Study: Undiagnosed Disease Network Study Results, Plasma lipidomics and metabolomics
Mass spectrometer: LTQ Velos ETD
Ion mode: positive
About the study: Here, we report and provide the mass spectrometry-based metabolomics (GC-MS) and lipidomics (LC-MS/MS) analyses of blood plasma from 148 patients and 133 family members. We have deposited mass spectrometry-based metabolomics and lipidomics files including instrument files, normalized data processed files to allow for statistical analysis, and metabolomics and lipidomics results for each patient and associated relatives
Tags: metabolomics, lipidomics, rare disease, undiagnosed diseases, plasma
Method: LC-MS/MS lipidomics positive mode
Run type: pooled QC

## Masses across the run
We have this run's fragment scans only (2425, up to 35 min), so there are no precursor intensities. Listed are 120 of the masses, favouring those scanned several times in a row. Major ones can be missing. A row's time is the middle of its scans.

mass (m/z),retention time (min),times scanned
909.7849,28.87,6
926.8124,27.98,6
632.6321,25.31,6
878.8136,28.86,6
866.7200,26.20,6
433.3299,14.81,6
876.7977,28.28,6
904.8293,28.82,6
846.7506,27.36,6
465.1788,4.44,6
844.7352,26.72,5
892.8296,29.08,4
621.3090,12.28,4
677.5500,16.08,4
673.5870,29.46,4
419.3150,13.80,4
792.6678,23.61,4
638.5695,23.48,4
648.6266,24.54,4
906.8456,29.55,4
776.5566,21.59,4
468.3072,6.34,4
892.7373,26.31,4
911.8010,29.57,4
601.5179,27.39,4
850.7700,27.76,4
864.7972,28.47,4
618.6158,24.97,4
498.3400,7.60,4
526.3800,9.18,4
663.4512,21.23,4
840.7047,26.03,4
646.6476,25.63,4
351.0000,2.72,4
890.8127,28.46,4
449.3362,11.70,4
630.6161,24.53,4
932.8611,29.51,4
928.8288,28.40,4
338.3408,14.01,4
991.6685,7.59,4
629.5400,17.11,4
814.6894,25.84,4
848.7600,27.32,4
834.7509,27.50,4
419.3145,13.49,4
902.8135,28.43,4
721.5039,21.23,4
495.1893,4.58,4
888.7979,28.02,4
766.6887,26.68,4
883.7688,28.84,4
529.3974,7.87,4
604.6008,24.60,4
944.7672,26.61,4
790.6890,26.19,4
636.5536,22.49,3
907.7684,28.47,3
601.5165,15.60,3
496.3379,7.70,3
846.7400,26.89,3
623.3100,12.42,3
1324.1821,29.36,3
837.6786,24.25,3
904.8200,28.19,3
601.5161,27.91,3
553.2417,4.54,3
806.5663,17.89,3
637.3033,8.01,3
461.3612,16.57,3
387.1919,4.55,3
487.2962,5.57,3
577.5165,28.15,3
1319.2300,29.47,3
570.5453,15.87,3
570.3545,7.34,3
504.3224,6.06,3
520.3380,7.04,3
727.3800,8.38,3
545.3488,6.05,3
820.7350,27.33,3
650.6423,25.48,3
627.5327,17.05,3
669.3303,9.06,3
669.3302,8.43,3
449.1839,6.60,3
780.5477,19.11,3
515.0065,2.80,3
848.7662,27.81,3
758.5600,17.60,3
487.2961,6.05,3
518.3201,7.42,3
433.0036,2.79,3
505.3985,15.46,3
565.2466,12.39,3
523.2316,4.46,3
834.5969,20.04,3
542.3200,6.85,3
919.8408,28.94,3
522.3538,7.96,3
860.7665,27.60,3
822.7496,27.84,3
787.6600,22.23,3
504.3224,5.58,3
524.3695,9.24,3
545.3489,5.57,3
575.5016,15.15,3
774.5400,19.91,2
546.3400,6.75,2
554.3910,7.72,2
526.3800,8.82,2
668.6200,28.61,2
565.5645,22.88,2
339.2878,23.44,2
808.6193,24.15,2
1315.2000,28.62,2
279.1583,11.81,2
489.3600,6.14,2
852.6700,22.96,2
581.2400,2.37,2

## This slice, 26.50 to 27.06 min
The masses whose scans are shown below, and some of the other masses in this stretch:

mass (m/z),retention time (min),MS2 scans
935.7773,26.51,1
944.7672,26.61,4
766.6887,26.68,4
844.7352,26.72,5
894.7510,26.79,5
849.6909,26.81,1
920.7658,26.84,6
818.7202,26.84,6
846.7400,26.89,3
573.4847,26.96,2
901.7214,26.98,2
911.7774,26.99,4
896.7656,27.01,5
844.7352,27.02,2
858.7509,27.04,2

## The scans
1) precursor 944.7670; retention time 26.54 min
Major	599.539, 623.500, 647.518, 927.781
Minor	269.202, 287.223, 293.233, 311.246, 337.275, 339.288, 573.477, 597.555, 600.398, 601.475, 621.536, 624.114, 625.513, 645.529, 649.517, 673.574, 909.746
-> Tentative composition C61H102NO6+.
Peaks: 649.517 = C43H69O4+; 623.500 = C41H67O4+; 599.539 = C40H71O3+

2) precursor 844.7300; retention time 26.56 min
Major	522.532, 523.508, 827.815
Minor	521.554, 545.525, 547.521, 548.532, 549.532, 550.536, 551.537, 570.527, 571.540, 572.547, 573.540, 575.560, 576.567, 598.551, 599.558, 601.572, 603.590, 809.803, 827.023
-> Tentative composition C53H96NO6+. What was isolated is the M+2 isotope of that ion.

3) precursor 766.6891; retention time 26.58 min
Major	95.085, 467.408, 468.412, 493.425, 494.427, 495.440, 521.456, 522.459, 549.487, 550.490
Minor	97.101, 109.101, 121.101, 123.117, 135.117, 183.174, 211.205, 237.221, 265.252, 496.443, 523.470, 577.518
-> triacylglycerol; TG 44:1; C47H88O6; [M+NH4]+. Sum composition; the individual chains are not resolved.
Peaks: 577.518 = C37H69O4+; 549.487 = C35H65O4+; 523.470 = C33H63O4+; 521.456 = C33H61O4+; 495.440 = C31H59O4+; 493.425 = C31H57O4+; 467.408 = C29H55O4+; 265.252 = C18H33O+; 237.221 = C16H29O+; 211.205 = C14H27O+; 183.174 = C12H23O+; 135.117 = C10H15+; 123.117 = C9H15+; 121.101 = C9H13+; 109.101 = C8H13+; 97.101 = C7H13+; 95.085 = C7H11+

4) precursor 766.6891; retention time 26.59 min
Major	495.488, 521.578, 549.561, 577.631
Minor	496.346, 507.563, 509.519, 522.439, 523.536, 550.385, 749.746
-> Tentative composition C47H92NO6+.

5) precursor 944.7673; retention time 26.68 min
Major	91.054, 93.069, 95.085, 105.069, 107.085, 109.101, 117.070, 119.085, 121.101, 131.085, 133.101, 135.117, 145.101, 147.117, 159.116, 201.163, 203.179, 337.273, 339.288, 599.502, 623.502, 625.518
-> [M+NH4]+ of TG 58:10, C61H98O6 (rule-based lipid annotation). Only the total of carbons and double bonds is known.
Peaks: 625.518 = C41H69O4+; 623.502 = C41H67O4+; 599.502 = C39H67O4+; 339.288 = C21H39O3+; 337.273 = C21H37O3+; 203.179 = C15H23+; 201.163 = C15H21+; 159.116 = C12H15+; 147.117 = C11H15+; 145.101 = C11H13+; 135.117 = C10H15+; 133.101 = C10H13+; 131.085 = C10H11+; 121.101 = C9H13+; 119.085 = C9H11+; 117.070 = C9H9+; 109.101 = C8H13+; 107.085 = C8H11+; 105.069 = C8H9+; 95.085 = C7H11+; 93.069 = C7H9+; 91.054 = C7H7+

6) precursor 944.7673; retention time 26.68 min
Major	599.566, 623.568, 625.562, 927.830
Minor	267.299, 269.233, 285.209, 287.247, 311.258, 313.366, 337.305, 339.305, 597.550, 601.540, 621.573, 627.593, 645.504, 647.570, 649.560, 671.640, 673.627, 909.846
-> Tentative composition C61H102NO6+. A better scan would help confirm this.

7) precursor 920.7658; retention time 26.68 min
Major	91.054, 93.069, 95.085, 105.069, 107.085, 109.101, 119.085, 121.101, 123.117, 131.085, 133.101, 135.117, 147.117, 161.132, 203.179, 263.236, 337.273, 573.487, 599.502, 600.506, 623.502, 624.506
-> triacylglycerol; TG 56:8; C59H98O6; [M+NH4]+.
Peaks: 623.502 = C41H67O4+; 599.502 = C39H67O4+; 573.487 = C37H65O4+; 337.273 = C21H37O3+; 263.236 = C18H31O+; 203.179 = C15H23+; 161.132 = C12H17+; 147.117 = C11H15+; 135.117 = C10H15+; 133.101 = C10H13+; 131.085 = C10H11+; 123.117 = C9H15+; 121.101 = C9H13+; 119.085 = C9H11+; 109.101 = C8H13+; 107.085 = C8H11+; 105.069 = C8H9+; 95.085 = C7H11+; 93.069 = C7H9+; 91.054 = C7H7+

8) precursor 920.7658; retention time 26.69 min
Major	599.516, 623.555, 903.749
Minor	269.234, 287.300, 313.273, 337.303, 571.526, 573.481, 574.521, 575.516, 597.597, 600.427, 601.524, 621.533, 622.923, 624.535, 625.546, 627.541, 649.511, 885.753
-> Composition C59H102NO6+; not identified further. A better scan would help confirm this.

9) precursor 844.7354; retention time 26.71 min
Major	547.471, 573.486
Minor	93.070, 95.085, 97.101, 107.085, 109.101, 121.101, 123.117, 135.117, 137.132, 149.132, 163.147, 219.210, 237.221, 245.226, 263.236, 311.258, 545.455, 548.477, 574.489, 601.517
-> triacylglycerol; TG 50:4; C53H94O6; [M+NH4]+.
Peaks: 601.517 = C39H69O4+; 573.486 = C37H65O4+; 547.471 = C35H63O4+; 545.455 = C35H61O4+; 311.258 = C19H35O3+; 263.236 = C18H31O+; 237.221 = C16H29O+; 219.210 = C16H27+; 163.147 = C12H19+; 149.132 = C11H17+; 137.132 = C10H17+; 135.117 = C10H15+; 123.117 = C9H15+; 121.101 = C9H13+; 109.101 = C8H13+; 107.085 = C8H11+; 97.101 = C7H13+; 95.085 = C7H11+; 93.070 = C7H9+

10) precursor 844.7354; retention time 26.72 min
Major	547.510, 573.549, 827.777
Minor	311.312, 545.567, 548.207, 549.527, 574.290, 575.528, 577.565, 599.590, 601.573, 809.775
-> Tentative composition C53H98NO6+.

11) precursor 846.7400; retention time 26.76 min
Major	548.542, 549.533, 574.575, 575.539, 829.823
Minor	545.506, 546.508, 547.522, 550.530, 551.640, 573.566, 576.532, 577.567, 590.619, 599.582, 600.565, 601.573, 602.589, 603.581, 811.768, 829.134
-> Tentative composition C53H98NO6+. What was isolated is the M+2 isotope of that ion.

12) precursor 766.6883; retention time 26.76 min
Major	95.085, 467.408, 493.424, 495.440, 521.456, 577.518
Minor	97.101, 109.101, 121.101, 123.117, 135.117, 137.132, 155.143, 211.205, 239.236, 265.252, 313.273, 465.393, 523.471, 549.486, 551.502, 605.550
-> triacylglycerol; TG 44:1; C47H88O6; [M+NH4]+. Only the total of carbons and double bonds is known.
Peaks: 605.550 = C39H73O4+; 577.518 = C37H69O4+; 551.502 = C35H67O4+; 549.486 = C35H65O4+; 523.471 = C33H63O4+; 521.456 = C33H61O4+; 495.440 = C31H59O4+; 493.424 = C31H57O4+; 467.408 = C29H55O4+; 465.393 = C29H53O4+; 313.273 = C19H37O3+; 265.252 = C18H33O+; 239.236 = C16H31O+; 211.205 = C14H27O+; 155.143 = C10H19O+; 137.132 = C10H17+; 135.117 = C10H15+; 123.117 = C9H15+; 121.101 = C9H13+; 109.101 = C8H13+; 97.101 = C7H13+; 95.085 = C7H11+

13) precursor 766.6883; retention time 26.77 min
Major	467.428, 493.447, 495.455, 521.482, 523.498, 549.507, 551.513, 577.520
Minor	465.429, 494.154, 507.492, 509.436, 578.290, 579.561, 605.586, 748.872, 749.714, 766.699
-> Tentative composition C47H92NO6+.

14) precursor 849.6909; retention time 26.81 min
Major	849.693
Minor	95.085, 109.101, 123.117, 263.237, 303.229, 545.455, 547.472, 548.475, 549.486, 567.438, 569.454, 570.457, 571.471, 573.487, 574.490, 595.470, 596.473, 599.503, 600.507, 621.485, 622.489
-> Tentative composition C53H94NaO6+.
Peaks: 849.693 = precursor; 621.485 = C39H66NaO4+; 599.503 = C39H67O4+; 573.487 = C37H65O4+; 547.472 = C35H63O4+; 545.455 = C35H61O4+; 303.229 = C18H32NaO2+; 263.237 = C18H31O+; 123.117 = C9H15+; 109.101 = C8H13+; 95.085 = C7H11+

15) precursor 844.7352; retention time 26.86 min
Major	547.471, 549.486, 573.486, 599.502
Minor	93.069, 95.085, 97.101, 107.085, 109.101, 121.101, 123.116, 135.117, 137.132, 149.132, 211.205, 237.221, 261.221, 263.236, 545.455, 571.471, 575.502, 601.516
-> Level 3: TG 50:4 | C53H94O6 | [M+NH4]+. Sum composition; the individual chains are not resolved.
Peaks: 601.516 = C39H69O4+; 599.502 = C39H67O4+; 575.502 = C37H67O4+; 573.486 = C37H65O4+; 571.471 = C37H63O4+; 549.486 = C35H65O4+; 547.471 = C35H63O4+; 545.455 = C35H61O4+; 263.236 = C18H31O+; 261.221 = C18H29O+; 237.221 = C16H29O+; 211.205 = C14H27O+; 149.132 = C11H17+; 137.132 = C10H17+; 135.117 = C10H15+; 123.116 = C9H15+; 121.101 = C9H13+; 109.101 = C8H13+; 107.085 = C8H11+; 97.101 = C7H13+; 95.085 = C7H11+; 93.069 = C7H9+

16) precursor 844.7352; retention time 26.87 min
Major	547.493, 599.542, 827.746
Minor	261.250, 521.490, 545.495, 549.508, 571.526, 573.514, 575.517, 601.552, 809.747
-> Tentative composition C53H98NO6+.

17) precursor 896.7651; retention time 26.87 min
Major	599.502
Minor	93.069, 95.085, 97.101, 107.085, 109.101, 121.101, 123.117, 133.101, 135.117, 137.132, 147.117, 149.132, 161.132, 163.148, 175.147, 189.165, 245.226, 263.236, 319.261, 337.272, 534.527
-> Level 3: TG 54:6 | C57H98O6 | [M+NH4]+. Sum composition; the individual chains are not resolved.
Peaks: 599.502 = C39H67O4+; 337.272 = C21H37O3+; 263.236 = C18H31O+; 245.226 = C18H29+; 175.147 = C13H19+; 161.132 = C12H17+; 149.132 = C11H17+; 137.132 = C10H17+; 135.117 = C10H15+; 123.117 = C9H15+; 121.101 = C9H13+; 109.101 = C8H13+; 95.085 = C7H11+

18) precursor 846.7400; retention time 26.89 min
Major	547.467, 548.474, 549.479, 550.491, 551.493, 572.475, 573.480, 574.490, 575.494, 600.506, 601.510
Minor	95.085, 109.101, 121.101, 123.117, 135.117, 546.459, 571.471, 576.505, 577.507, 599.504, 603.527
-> Tentative composition C53H98NO6+. What was isolated is the M+2 isotope of that ion.

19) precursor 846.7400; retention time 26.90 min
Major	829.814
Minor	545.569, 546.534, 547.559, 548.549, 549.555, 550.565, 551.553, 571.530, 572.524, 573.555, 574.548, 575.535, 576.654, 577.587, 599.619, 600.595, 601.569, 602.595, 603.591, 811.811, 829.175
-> Tentative composition C53H98NO6+. What was isolated is the M+2 isotope of that ion.

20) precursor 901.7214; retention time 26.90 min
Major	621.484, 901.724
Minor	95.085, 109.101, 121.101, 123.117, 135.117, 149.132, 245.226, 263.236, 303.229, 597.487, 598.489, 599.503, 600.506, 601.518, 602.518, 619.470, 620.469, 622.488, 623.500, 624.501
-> Elutes with scan 17, and the two masses fit one molecule, C57H98O6, as [M+NH4]+ there and [M+Na]+ here. That would make the ion C57H98NaO6+.
Peaks: 901.724 = precursor; 599.503 = C39H67O4+; 597.487 = C39H65O4+; 303.229 = C18H32NaO2+; 263.236 = C18H31O+; 109.101 = C8H13+; 95.085 = C7H11+

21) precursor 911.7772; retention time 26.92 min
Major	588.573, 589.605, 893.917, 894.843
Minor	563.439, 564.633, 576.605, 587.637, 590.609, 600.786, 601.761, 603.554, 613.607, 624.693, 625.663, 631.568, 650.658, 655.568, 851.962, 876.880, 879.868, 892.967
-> Composition C57H103N2O6+; not identified further. Another ion of the same compound would help confirm this.

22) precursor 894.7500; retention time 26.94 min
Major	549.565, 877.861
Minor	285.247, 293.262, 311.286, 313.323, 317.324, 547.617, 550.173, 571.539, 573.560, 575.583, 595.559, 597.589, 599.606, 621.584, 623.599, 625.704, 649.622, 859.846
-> Tentative composition C57H100NO6+. A better scan would help confirm this.

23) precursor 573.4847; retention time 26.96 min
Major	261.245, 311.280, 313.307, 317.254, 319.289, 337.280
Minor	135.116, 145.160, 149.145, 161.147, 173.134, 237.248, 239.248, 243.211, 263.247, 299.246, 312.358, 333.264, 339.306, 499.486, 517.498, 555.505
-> Tentative composition C37H65O4+.

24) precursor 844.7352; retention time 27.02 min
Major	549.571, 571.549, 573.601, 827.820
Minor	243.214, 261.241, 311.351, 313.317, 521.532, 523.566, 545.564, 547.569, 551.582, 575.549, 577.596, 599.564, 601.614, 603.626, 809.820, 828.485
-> Composition C53H98NO6+; not identified further. A better scan would help confirm this.

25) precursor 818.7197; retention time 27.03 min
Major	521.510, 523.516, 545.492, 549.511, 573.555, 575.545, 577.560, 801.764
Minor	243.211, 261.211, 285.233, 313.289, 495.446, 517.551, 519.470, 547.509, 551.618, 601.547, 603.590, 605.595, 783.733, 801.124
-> Tentative composition C51H96NO6+.

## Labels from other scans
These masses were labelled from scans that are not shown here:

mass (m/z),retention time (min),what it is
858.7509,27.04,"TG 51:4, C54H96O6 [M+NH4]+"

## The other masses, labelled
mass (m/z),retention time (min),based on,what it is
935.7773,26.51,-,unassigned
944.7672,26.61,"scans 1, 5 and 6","TG 58:10, C61H98O6 [M+NH4]+"
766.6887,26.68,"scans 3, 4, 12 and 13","TG 44:1, C47H88O6 [M+NH4]+"
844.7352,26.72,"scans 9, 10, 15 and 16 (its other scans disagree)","TG 50:4, C53H94O6 [M+NH4]+"
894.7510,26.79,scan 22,tentatively C57H100NO6+
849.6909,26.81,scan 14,tentatively C53H94NaO6+
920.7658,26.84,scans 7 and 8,"TG 56:8, C59H98O6 [M+NH4]+"
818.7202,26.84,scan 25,tentatively C51H96NO6+
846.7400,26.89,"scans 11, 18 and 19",perhaps an isotope peak of C53H98NO6+
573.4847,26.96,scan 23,tentatively C37H65O4+
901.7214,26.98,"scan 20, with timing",probably [M+Na]+ of the molecule that gives 896.7656 (TG 54:6)
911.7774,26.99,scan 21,probably C57H103N2O6+
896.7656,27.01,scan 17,"TG 54:6, C57H98O6 [M+NH4]+"
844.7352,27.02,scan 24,probably C53H98NO6+

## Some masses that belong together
- At 27.01 min, 2 masses probably come from one molecule, TG 54:6 (C57H98O6): 896.7656 [M+NH4]+ and 901.7214 [M+Na]+.